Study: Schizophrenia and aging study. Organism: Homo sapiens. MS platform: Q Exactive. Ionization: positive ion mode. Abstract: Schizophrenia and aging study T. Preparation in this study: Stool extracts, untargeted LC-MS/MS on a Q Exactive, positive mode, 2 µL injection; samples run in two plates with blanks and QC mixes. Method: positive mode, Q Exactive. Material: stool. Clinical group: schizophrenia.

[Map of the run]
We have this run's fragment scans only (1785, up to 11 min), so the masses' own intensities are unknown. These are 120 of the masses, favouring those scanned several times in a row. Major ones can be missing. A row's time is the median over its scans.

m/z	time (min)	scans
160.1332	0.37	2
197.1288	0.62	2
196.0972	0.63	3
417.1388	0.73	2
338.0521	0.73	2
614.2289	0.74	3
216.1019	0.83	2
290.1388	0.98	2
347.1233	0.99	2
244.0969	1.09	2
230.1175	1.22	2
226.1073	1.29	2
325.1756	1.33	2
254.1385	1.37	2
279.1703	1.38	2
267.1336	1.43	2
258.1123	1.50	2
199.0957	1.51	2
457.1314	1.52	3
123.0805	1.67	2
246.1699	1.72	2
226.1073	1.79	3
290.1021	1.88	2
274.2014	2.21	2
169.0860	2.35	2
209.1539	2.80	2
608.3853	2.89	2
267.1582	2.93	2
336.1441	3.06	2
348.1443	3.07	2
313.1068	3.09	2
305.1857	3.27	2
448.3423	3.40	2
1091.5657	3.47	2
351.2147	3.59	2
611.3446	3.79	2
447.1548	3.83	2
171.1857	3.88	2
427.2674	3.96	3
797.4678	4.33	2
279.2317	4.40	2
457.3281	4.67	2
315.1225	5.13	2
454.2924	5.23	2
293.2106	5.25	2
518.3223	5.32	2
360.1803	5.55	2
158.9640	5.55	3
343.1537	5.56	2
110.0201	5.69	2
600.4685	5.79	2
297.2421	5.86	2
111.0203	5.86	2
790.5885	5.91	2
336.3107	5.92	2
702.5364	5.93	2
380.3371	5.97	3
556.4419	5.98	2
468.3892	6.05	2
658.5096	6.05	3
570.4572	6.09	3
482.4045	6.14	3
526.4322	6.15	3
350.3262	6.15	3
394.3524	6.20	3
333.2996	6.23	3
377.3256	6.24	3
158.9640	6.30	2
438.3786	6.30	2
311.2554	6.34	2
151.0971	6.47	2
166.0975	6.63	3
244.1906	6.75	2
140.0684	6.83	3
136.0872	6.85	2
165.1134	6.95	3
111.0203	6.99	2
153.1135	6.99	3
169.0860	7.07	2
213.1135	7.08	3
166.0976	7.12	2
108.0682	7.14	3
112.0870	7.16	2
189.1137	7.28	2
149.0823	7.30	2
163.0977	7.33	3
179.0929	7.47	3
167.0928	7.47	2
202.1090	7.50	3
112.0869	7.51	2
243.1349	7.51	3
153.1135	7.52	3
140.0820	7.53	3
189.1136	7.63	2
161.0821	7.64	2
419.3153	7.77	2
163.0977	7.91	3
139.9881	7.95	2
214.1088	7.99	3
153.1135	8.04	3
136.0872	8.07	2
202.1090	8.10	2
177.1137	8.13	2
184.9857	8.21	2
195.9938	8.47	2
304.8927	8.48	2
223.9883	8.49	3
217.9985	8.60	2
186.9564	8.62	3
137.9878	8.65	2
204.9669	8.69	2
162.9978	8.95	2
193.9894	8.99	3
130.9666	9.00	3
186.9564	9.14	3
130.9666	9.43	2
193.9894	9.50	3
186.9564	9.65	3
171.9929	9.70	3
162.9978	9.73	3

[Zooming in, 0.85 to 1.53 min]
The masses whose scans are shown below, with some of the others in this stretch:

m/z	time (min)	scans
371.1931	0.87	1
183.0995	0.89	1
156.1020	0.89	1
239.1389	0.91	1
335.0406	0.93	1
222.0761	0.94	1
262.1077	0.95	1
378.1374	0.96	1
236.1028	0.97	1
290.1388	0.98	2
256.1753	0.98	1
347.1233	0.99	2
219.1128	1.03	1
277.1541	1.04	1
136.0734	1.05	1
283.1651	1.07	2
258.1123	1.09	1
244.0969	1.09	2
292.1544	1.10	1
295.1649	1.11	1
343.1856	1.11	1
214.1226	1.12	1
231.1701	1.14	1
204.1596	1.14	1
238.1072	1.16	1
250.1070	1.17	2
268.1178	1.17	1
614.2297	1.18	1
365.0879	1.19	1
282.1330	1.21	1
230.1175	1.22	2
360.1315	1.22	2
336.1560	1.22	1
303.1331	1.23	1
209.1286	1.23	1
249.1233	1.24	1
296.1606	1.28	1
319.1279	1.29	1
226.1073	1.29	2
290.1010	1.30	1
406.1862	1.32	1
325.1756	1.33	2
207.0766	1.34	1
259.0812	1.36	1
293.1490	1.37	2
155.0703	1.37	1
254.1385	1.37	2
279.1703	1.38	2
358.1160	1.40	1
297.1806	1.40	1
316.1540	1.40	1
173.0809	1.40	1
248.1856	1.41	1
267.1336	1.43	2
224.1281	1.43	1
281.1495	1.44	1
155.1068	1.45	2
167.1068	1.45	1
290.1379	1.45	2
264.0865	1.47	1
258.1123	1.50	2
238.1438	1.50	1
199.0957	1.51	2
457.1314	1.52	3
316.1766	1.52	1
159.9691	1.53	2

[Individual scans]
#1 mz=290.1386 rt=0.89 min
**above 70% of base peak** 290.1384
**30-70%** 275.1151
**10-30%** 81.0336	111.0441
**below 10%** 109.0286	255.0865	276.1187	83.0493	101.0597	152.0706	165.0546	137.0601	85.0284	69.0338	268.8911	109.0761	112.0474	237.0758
The ion is C16H20NO4+. (p = 0.99).
Annotated peaks:
  290.1384: precursor
  275.1151: C15H17NO4+•
  165.0546: C9H9O3+
  152.0706: C8H10NO2+
  137.0601: C8H9O2+
  111.0441: C6H7O2+
  109.0286: C6H5O2+
  101.0597: C5H9O2+
  85.0284: C4H5O2+
  83.0493: C5H7O+
  81.0336: C5H5O+
  69.0338: C4H5O+

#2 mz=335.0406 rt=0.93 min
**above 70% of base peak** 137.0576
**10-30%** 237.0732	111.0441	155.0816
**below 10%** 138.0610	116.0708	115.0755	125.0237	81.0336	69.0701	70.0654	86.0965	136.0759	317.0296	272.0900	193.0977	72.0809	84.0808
C10H16NaO9S+; most likely C10H16O9S as [M+Na]+. No structure assigned. (p = 0.82).
Annotated peaks:
  317.0296: C10H14NaO8S+ loss of H2O
  237.0732: C10H14NaO5+ loss of H2O4S
  137.0576: C6H10NaO2+
  125.0237: C6H5O3+
  115.0755: C6H11O2+
  111.0441: C6H7O2+
  81.0336: C5H5O+
  69.0701: C5H9+

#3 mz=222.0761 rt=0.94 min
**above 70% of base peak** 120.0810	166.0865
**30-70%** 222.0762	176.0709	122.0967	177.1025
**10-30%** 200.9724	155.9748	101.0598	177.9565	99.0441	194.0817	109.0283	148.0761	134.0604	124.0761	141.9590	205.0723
The ion is C11H12NO4+. (p = 1.00). Likely class: Carboxylic acids and derivatives.
Annotated peaks:
  222.0762: precursor
  194.0817: C10H12NO3+ loss of CO
  176.0709: C10H10NO2+ loss of CH2O2
  166.0865: C9H12NO2+ loss of C2O2
  148.0761: C9H10NO+ loss of C2H2O3
  134.0604: C8H8NO+ loss of C3H4O3
  124.0761: C7H10NO+ loss of C4H2O3
  122.0967: C8H12N+ loss of C3O4
  120.0810: C8H10N+
  109.0283: C6H5O2+
  101.0598: C5H9O2+
  99.0441: C5H7O2+

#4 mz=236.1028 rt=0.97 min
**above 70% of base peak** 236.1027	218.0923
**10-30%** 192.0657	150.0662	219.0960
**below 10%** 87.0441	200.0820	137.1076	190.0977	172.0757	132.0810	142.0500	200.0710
C11H14N3O3+; most likely C11H13N3O3 as [M+H]+. No structure assigned. (p = 0.96). Likely class: Carboxylic acids and derivatives.
Possible structures for C11H13N3O3 [M+H]+ (probability):
  4-[(2-oxo-1,3-dihydrobenzimidazol-5-yl)amino]butanoic acid, O=C(O)CCCNc1ccc2[nH]c(=O)[nH]c2c1, p=0.49
  not listed, p=0.51
Annotated peaks:
  236.1027: precursor
  218.0923: C11H12N3O2+ loss of H2O
  200.0820: C11H10N3O+ loss of 2 H2O
  192.0657: C10H10NO3+ loss of CH4N2
  150.0662: C7H8N3O+ loss of C4H6O2
  87.0441: C4H7O2+

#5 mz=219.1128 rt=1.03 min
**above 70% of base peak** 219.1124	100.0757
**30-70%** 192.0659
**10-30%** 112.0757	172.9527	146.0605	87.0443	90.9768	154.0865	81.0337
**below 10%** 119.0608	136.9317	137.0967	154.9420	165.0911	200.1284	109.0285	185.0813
C12H15N2O2+; most likely C12H14N2O2 as [M+H]+. No structure assigned. (p = 0.82).
Annotated peaks:
  219.1124: precursor
  165.0911: C10H13O2+ loss of C2H2N2
  154.0865: C8H12NO2+ loss of C4H3N
  146.0605: C9H8NO+ loss of C3H7NO
  137.0967: C9H13O+ loss of C3H2N2O
  119.0608: C7H7N2+
  112.0757: C6H10NO+
  109.0285: C6H5O2+
  100.0757: C5H10NO+
  87.0443: C4H7O2+
  81.0337: C5H5O+

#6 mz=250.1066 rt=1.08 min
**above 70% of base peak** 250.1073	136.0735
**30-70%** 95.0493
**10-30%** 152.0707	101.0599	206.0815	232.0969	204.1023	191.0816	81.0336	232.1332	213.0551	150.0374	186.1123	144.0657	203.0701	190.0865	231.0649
Ion formula probably C13H16NO4+. A better scan would help confirm this. (p = 0.84).
Annotated peaks:
  250.1073: precursor
  232.0969: C13H14NO3+ loss of H2O
  206.0815: C11H12NO3+ loss of C2H4O
  204.1023: C12H14NO2+ loss of CH2O2
  203.0701: C12H11O3+ loss of CH5NO
  190.0865: C11H12NO2+ loss of C2H4O2
  152.0707: C8H10NO2+ loss of C5H6O2
  144.0657: C6H10NO3+
  101.0599: C5H9O2+
  95.0493: C6H7O+
  81.0336: C5H5O+

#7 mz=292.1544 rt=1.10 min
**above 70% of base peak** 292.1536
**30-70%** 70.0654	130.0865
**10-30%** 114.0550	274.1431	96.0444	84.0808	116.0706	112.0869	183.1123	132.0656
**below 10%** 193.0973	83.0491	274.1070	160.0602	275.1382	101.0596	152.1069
The ion is C16H22NO4+. (p = 0.98).
Possible structures for C16H21NO4 [M+H]+ (probability):
  CCCCC=CC(=O)NC(Cc1ccc(O)cc1)C(=O)O (in silico), p=0.12
  not listed, p=0.88
Annotated peaks:
  292.1536: precursor
  274.1431: C16H20NO3+ loss of H2O
  160.0602: C6H10NO4+
  152.1069: C9H14NO+
  132.0656: C5H10NO3+
  130.0865: C6H12NO2+
  116.0706: C5H10NO2+
  114.0550: C5H8NO2+
  101.0596: C5H9O2+
  96.0444: C5H6NO+
  84.0808: C5H10N+
  83.0491: C5H7O+
  70.0654: C4H8N+

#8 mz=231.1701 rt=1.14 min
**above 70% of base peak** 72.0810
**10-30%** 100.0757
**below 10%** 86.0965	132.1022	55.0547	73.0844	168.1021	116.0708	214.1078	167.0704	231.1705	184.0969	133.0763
C11H23N2O3+; most likely C11H22N2O3 as [M+H]+. No structure assigned. (p = 0.95). Likely class: Carboxylic acids and derivatives.
Possible structures for C11H22N2O3 [M+H]+ (probability):
  Valylleucine, CC(C)CC(NC(=O)C(N)C(C)C)C(=O)O, p=0.08
  ValylIsoleucine, CCC(C)C(NC(=O)C(N)C(C)C)C(=O)O, p=0.05
  not listed, p=0.87
Annotated peaks:
  231.1705: precursor
  168.1021: C9H14NO2+
  132.1022: C6H14NO2+ loss of C5H9NO
  100.0757: C5H10NO+
  86.0965: C5H12N+
  72.0810: C4H10N+
  55.0547: C4H7+

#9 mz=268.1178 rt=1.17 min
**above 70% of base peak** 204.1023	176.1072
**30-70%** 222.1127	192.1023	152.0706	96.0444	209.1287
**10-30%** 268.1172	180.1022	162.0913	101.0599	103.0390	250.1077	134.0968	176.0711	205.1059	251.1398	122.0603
The ion is C13H18NO5+. (p = 0.99).
Annotated peaks:
  268.1172: precursor
  250.1077: C13H16NO4+ loss of H2O
  222.1127: C12H16NO3+ loss of CH2O2
  204.1023: C12H14NO2+ loss of CH2O2 + H2O
  192.1023: C11H14NO2+ loss of C2H4O3
  180.1022: C10H14NO2+ loss of C3H4O3
  176.1072: C11H14NO+ loss of C2H4O4
  176.0711: C10H10NO2+ loss of C3H8O3
  162.0913: C10H12NO+
  152.0706: C8H10NO2+
  134.0968: C9H12N+
  122.0603: C7H8NO+
  103.0390: C4H7O3+
  101.0599: C5H9O2+
  96.0444: C5H6NO+

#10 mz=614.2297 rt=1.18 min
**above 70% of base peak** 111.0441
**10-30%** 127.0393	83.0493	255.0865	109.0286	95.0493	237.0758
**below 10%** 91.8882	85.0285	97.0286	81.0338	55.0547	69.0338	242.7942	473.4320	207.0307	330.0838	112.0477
C24H40NO17+; most likely C24H36O17 as [M+NH4]+. No structure assigned. (p = 0.97).
Annotated peaks:
  255.0865: C12H15O6+
  237.0758: C12H13O5+
  127.0393: C6H7O3+
  111.0441: C6H7O2+
  109.0286: C6H5O2+
  97.0286: C5H5O2+
  95.0493: C6H7O+
  85.0285: C4H5O2+
  83.0493: C5H7O+
  81.0338: C5H5O+
  69.0338: C4H5O+
  55.0547: C4H7+

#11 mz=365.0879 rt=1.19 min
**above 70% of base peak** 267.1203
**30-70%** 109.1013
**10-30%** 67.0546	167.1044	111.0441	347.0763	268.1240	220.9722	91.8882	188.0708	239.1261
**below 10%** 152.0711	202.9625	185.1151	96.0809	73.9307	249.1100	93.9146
C12H22NaO9S+; most likely C12H22O9S as [M+Na]+. No structure assigned. A better scan would help confirm this. (p = 0.89).
Annotated peaks:
  347.0763: C12H20NaO8S+ loss of H2O
  267.1203: C12H20NaO5+ loss of H2O4S
  239.1261: C11H20NaO4+
  220.9722: C4H6NaO7S+
  202.9625: C4H4NaO6S+
  185.1151: C8H18NaO3+
  167.1044: C8H16NaO2+
  111.0441: C6H7O2+
  109.1013: C8H13+
  67.0546: C5H7+

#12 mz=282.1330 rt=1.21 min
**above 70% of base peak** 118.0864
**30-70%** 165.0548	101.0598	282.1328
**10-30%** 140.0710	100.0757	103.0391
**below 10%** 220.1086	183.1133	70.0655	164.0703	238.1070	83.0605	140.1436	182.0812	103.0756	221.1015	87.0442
Ion formula probably C14H20NO5+. (p = 0.64).
Annotated peaks:
  282.1328: precursor
  238.1070: C12H16NO4+ loss of C2H4O
  182.0812: C9H12NO3+
  165.0548: C9H9O3+
  164.0703: C9H10NO2+
  140.0710: C7H10NO2+
  118.0864: C5H12NO2+
  103.0756: C5H11O2+
  103.0391: C4H7O3+
  101.0598: C5H9O2+
  100.0757: C5H10NO+
  87.0442: C4H7O2+
  70.0655: C4H8N+

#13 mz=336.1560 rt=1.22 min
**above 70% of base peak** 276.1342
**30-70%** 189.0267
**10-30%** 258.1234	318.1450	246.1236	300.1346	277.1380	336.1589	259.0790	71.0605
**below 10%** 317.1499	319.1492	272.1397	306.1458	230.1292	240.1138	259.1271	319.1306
C16H22N3O5+; most likely C16H21N3O5 as [M+H]+. No structure assigned. (p = 0.91).
Annotated peaks:
  336.1589: precursor
  318.1450: C16H20N3O4+ loss of H2O
  306.1458: C15H20N3O4+ loss of CH2O
  300.1346: C16H18N3O3+ loss of 2 H2O
  276.1342: C14H18N3O3+ loss of C2H4O2
  272.1397: C15H18N3O2+ loss of CH2O2 + H2O
  258.1234: C14H16N3O2+ loss of C2H6O3
  246.1236: C13H16N3O2+ loss of C3H6O3
  240.1138: C14H14N3O+
  230.1292: C13H16N3O+
  71.0605: C3H7N2+

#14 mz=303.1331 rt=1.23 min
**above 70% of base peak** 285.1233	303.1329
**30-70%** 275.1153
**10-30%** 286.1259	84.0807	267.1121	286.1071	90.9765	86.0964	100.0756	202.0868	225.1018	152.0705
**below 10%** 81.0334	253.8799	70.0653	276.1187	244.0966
Ion formula probably C16H19N2O4+. A better scan would help confirm this. (p = 0.69).
Annotated peaks:
  303.1329: precursor
  286.1071: C16H16NO4+ loss of NH3
  285.1233: C16H17N2O3+ loss of H2O
  275.1153: C15H17NO4+•
  267.1121: C16H15N2O2+ loss of 2 H2O
  244.0966: C14H14NO3+ loss of C2H5NO
  225.1018: C14H13N2O+ loss of C2H6O3
  202.0868: C12H12NO2+
  152.0705: C8H10NO2+
  100.0756: C5H10NO+
  86.0964: C5H12N+
  84.0807: C5H10N+
  81.0334: C5H5O+
  70.0653: C4H8N+

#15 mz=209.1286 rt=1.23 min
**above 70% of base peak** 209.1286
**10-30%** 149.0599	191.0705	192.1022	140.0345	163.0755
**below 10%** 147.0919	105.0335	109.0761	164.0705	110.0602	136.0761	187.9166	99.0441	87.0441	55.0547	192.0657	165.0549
The ion is C11H17N2O2+. (p = 0.98).
Annotated peaks:
  209.1286: precursor
  192.1022: C11H14NO2+ loss of NH3
  164.0705: C9H10NO2+ loss of C2H7N
  163.0755: C10H11O2+ loss of CH6N2
  149.0599: C9H9O2+ loss of C2H8N2
  147.0919: C9H11N2+ loss of C2H6O2
  136.0761: C8H10NO+ loss of C3H7NO
  110.0602: C6H8NO+ loss of C5H9NO
  109.0761: C6H9N2+
  105.0335: C7H5O+
  99.0441: C5H7O2+
  87.0441: C4H7O2+
  55.0547: C4H7+

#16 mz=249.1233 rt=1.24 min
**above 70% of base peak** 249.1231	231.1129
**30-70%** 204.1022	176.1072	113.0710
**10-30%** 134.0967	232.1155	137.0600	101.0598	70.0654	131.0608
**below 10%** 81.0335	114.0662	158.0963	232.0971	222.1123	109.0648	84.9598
The ion is C13H17N2O3+. (p = 0.97).
Annotated peaks:
  249.1231: precursor
  232.0971: C13H14NO3+ loss of NH3
  231.1129: C13H15N2O2+ loss of H2O
  222.1123: C12H16NO3+ loss of HCN
  204.1022: C12H14NO2+ loss of CH3NO
  176.1072: C11H14NO+ loss of C2H3NO2
  158.0963: C11H12N+ loss of C2H5NO3
  137.0600: C8H9O2+
  134.0967: C9H12N+
  131.0608: C8H7N2+
  113.0710: C5H9N2O+
  109.0648: C7H9O+
  101.0598: C5H9O2+
  81.0335: C5H5O+
  70.0654: C4H8N+

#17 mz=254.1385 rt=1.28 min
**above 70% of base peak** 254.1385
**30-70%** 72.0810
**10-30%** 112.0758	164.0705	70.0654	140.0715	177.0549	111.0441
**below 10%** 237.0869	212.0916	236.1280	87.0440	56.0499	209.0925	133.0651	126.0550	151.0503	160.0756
The ion is C13H20NO4+. (p = 0.93).
Annotated peaks:
  254.1385: precursor
  236.1280: C13H18NO3+ loss of H2O
  212.0916: C10H14NO4+ loss of C3H6
  177.0549: C10H9O3+
  164.0705: C9H10NO2+ loss of C4H10O2
  160.0756: C10H10NO+
  140.0715: C7H10NO2+
  133.0651: C9H9O+
  126.0550: C6H8NO2+
  112.0758: C6H10NO+
  111.0441: C6H7O2+
  87.0440: C4H7O2+
  72.0810: C4H10N+
  70.0654: C4H8N+
  56.0499: C3H6N+

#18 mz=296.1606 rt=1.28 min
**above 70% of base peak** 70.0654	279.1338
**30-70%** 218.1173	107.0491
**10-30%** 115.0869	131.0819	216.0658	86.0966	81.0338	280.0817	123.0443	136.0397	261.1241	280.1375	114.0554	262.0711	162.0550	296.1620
The ion is C14H22N3O4+. (p = 0.98).
Annotated peaks:
  296.1620: precursor
  279.1338: C14H19N2O4+ loss of NH3
  261.1241: C14H17N2O3+ loss of H2O + NH3
  218.1173: C13H16NO2+ loss of CH6N2O2
  162.0550: C9H8NO2+
  136.0397: C7H6NO2+
  131.0819: C5H11N2O2+
  123.0443: C7H7O2+
  115.0869: C5H11N2O+
  114.0554: C5H8NO2+
  107.0491: C7H7O+
  86.0966: C5H12N+
  81.0338: C5H5O+
  70.0654: C4H8N+

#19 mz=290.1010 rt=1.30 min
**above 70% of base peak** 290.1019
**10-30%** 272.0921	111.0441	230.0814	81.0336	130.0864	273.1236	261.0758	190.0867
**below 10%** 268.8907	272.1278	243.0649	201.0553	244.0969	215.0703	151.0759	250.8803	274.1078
Ion formula probably C15H16NO5+. A better scan would help confirm this. (p = 0.62).
Annotated peaks:
  290.1019: precursor
  272.0921: C15H14NO4+ loss of H2O
  261.0758: C14H13O5+ loss of CH3N
  244.0969: C14H14NO3+ loss of CH2O2
  243.0649: C14H11O4+ loss of CH5NO
  230.0814: C13H12NO3+ loss of C2H4O2
  215.0703: C13H11O3+ loss of C2H5NO2
  201.0553: C12H9O3+ loss of C3H7NO2
  190.0867: C11H12NO2+
  151.0759: C9H11O2+
  111.0441: C6H7O2+
  81.0336: C5H5O+

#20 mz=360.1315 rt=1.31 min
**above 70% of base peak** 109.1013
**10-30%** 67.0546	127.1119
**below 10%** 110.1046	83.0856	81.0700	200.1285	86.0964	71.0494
Elutes with scan 11, and together they fit one molecule, C12H22O9S, as [M+Na]+ there and [M+NH4]+ here. Going by this scan only: By mass alone: 127.1119 C8H15O+, 109.1013 C8H13+, 67.0546 C5H7+. Tentative formulas, best first: C12H26NO9S+, score 0.38.

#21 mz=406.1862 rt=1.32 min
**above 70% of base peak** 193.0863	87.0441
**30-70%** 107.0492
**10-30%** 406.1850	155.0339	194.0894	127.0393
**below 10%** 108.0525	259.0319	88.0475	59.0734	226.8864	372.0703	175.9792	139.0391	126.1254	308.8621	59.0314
Ion formula probably C21H28NO7+. (p = 0.66).
Annotated peaks:
  406.1850: precursor
  193.0863: C11H13O3+
  155.0339: C7H7O4+
  139.0391: C7H7O3+
  127.0393: C6H7O3+
  107.0492: C7H7O+
  87.0441: C4H7O2+

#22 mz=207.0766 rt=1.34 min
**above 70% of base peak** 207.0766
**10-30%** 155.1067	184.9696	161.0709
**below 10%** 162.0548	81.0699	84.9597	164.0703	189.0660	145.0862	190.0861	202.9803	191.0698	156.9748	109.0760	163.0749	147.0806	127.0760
Ion formula probably C10H11N2O3+. The call may need more than this one scan.

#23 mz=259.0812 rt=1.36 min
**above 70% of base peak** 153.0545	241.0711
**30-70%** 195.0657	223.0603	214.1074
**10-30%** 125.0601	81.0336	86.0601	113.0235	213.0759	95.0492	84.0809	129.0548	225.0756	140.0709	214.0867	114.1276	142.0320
C11H15O7+ fits the precursor's mass; [M+H]+ of C11H14O7. Structure not assigned.
Annotated peaks:
  241.0711: C11H13O6+ loss of H2O
  223.0603: C11H11O5+ loss of 2 H2O
  213.0759: C10H13O5+ loss of CH2O2
  195.0657: C10H11O4+ loss of CH2O2 + H2O
  153.0545: C8H9O3+
  129.0548: C6H9O3+
  125.0601: C7H9O2+
  113.0235: C5H5O3+
  95.0492: C6H7O+
  81.0336: C5H5O+

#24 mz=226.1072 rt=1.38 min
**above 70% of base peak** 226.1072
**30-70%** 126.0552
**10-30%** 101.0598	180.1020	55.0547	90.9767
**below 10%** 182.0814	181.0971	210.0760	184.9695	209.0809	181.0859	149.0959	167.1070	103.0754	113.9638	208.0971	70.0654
C11H16NO4+; most likely C11H15NO4 as [M+H]+. No structure assigned. (p = 0.96).
Possible structures for C11H15NO4 [M+H]+ (probability):
  5-(3-hydroxy-2-methyl-4-oxo-1-pyridinyl)pentanoic acid, Cc1c(O)c(=O)ccn1CCCCC(=O)O, p=0.21
  Cc1cc(O)cc(=O)n1C(C(=O)O)C(C)C (in silico), p=0.03
  not listed, p=0.76
Annotated peaks:
  226.1072: precursor
  210.0760: C10H12NO4+ loss of CH4
  209.0809: C11H13O4+ loss of NH3
  208.0971: C11H14NO3+ loss of H2O
  182.0814: C9H12NO3+ loss of C2H4O
  181.0859: C10H13O3+ loss of CH3NO
  180.1020: C10H14NO2+ loss of CH2O2
  167.1070: C10H15O2+ loss of CHNO2
  149.0959: C10H13O+ loss of CH3NO3
  126.0552: C6H8NO2+
  103.0754: C5H11O2+
  101.0598: C5H9O2+
  70.0654: C4H8N+
  55.0547: C4H7+

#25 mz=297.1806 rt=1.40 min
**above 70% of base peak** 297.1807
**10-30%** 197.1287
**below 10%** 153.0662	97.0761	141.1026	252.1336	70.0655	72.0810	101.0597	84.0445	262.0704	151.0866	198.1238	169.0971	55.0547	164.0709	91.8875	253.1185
The ion is C15H25N2O4+. (p = 0.95).
Annotated peaks:
  297.1807: precursor
  253.1185: C12H17N2O4+ loss of C3H8
  197.1287: C10H17N2O2+
  169.0971: C8H13N2O2+
  164.0709: C9H10NO2+
  153.0662: C7H9N2O2+
  151.0866: C8H11N2O+
  141.1026: C7H13N2O+
  101.0597: C5H9O2+
  97.0761: C5H9N2+
  84.0445: C4H6NO+
  72.0810: C4H10N+
  70.0655: C4H8N+
  55.0547: C4H7+

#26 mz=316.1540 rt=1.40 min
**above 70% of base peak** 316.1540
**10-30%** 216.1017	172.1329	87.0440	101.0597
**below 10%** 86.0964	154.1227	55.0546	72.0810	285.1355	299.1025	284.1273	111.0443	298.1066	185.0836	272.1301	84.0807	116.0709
The ion is C18H22NO4+. (p = 0.99).
Annotated peaks:
  316.1540: precursor
  285.1355: C17H19NO3+•
  284.1273: C17H18NO3+ loss of CH4O
  216.1017: C13H14NO2+
  185.0836: C12H11NO+•
  154.1227: C9H16NO+
  116.0709: C5H10NO2+
  111.0443: C6H7O2+
  101.0597: C5H9O2+
  87.0440: C4H7O2+
  86.0964: C5H12N+
  84.0807: C5H10N+
  72.0810: C4H10N+
  55.0546: C4H7+

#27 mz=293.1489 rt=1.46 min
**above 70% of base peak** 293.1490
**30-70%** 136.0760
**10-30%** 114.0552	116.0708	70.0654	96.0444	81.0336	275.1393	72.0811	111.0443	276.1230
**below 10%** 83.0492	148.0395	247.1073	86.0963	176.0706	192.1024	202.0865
C15H21N2O4+; most likely C15H20N2O4 as [M+H]+. No structure assigned. (p = 0.82).
Annotated peaks:
  293.1490: precursor
  276.1230: C15H18NO4+ loss of NH3
  275.1393: C15H19N2O3+ loss of H2O
  247.1073: C13H15N2O3+ loss of C2H6O
  202.0865: C12H12NO2+ loss of C3H9NO2
  192.1024: C11H14NO2+
  176.0706: C10H10NO2+
  148.0395: C8H6NO2+
  136.0760: C8H10NO+
  116.0708: C5H10NO2+
  114.0552: C5H8NO2+
  111.0443: C6H7O2+
  96.0444: C5H6NO+
  86.0963: C5H12N+
  83.0492: C5H7O+
  81.0336: C5H5O+
  72.0811: C4H10N+
  70.0654: C4H8N+

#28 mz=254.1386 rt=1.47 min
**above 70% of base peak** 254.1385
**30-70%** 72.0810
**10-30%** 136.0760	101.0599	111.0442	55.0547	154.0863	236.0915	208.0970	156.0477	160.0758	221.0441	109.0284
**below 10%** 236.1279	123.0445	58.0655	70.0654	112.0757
C13H20NO4+; most likely C13H19NO4 as [M+H]+. No structure assigned. (p = 0.72).
Annotated peaks:
  254.1385: precursor
  236.1279: C13H18NO3+ loss of H2O
  208.0970: C11H14NO3+ loss of C2H6O
  160.0758: C10H10NO+
  154.0863: C8H12NO2+
  136.0760: C8H10NO+
  123.0445: C7H7O2+
  112.0757: C6H10NO+
  111.0442: C6H7O2+
  109.0284: C6H5O2+
  101.0599: C5H9O2+
  72.0810: C4H10N+
  70.0654: C4H8N+
  58.0655: C3H8N+
  55.0547: C4H7+

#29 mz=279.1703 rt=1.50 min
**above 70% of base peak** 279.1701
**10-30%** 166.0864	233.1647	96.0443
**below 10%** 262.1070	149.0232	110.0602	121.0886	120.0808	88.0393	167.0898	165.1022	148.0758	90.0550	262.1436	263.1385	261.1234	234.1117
The ion is C15H23N2O3+. (p = 0.99). Likely class: Carboxylic acids and derivatives.
Annotated peaks:
  279.1701: precursor
  263.1385: C14H19N2O3+ loss of CH4
  262.1436: C15H20NO3+ loss of NH3
  234.1117: C13H16NO3+ loss of C2H7N
  233.1647: C14H21N2O+ loss of CH2O2
  166.0864: C9H12NO2+
  165.1022: C9H13N2O+
  149.0232: C8H5O3+
  148.0758: C9H10NO+
  121.0886: C8H11N+•
  120.0808: C8H10N+
  110.0602: C6H8NO+
  96.0443: C5H6NO+
  90.0550: C3H8NO2+
  88.0393: C3H6NO2+

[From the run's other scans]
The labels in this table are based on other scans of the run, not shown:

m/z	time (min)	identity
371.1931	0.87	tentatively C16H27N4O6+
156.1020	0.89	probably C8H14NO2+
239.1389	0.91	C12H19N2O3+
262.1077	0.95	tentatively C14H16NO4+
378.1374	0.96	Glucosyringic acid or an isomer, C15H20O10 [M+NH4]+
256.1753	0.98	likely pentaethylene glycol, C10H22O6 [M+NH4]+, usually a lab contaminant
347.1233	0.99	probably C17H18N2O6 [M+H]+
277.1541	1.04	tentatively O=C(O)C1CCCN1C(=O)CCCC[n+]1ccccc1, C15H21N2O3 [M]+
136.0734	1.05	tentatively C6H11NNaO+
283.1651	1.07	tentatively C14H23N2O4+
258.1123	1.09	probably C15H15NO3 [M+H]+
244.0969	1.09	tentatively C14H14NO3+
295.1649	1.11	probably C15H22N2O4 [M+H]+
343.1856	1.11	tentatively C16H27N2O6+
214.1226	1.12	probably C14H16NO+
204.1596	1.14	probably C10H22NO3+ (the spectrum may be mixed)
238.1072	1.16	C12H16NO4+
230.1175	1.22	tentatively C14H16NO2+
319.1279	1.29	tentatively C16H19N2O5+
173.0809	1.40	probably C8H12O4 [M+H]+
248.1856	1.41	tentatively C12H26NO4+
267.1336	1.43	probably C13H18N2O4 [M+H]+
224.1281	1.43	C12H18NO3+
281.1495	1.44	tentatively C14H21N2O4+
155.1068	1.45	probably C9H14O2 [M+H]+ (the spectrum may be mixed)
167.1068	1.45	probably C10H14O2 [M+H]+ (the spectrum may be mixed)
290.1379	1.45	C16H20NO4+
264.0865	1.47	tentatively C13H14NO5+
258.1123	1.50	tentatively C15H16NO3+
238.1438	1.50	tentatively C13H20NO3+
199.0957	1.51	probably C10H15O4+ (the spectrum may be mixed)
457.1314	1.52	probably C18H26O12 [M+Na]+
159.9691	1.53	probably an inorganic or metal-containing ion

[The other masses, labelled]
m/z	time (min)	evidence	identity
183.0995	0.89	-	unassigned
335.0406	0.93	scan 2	probably C10H16O9S [M+Na]+
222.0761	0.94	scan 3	C11H12NO4+
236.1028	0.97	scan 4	probably C11H13N3O3 [M+H]+
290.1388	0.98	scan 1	C16H20NO4+
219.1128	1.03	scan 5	probably C12H14N2O2 [M+H]+
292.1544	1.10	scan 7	C16H22NO4+
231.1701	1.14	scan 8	probably C11H22N2O3 [M+H]+
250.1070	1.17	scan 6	tentatively C13H16NO4+
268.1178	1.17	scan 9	C13H18NO5+
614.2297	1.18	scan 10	probably C24H36O17 [M+NH4]+
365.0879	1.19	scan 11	probably C12H22O9S [M+Na]+
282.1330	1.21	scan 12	tentatively C14H20NO5+
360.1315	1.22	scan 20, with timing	probably [M+NH4]+ of the molecule that gives 365.0879 (C12H22O9S)
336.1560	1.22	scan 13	probably C16H21N3O5 [M+H]+
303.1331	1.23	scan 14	tentatively C16H19N2O4+
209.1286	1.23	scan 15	C11H17N2O2+
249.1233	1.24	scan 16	C13H17N2O3+
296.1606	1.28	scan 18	C14H22N3O4+
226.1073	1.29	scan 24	probably C11H15NO4 [M+H]+
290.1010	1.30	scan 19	tentatively C15H16NO5+
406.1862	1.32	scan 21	tentatively C21H28NO7+
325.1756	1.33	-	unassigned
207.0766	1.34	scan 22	tentatively C10H11N2O3+
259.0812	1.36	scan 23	probably C11H14O7 [M+H]+
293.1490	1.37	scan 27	probably C15H20N2O4 [M+H]+
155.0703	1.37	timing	probably [M+H-H2O]+ of the molecule that gives 173.0809 (C8H12O4)
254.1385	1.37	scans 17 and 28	probably C13H19NO4 [M+H]+
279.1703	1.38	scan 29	C15H23N2O3+
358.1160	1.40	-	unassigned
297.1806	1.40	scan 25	C15H25N2O4+
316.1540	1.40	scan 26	C18H22NO4+
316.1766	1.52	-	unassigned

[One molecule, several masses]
- At 1.19 min, 2 masses probably come from one molecule, C12H22O9S: 365.0879 [M+Na]+ and 360.1315 [M+NH4]+.
- At 1.40 min, 2 masses probably come from one molecule, C8H12O4: 173.0809 [M+H]+ and 155.0703 [M+H-H2O]+.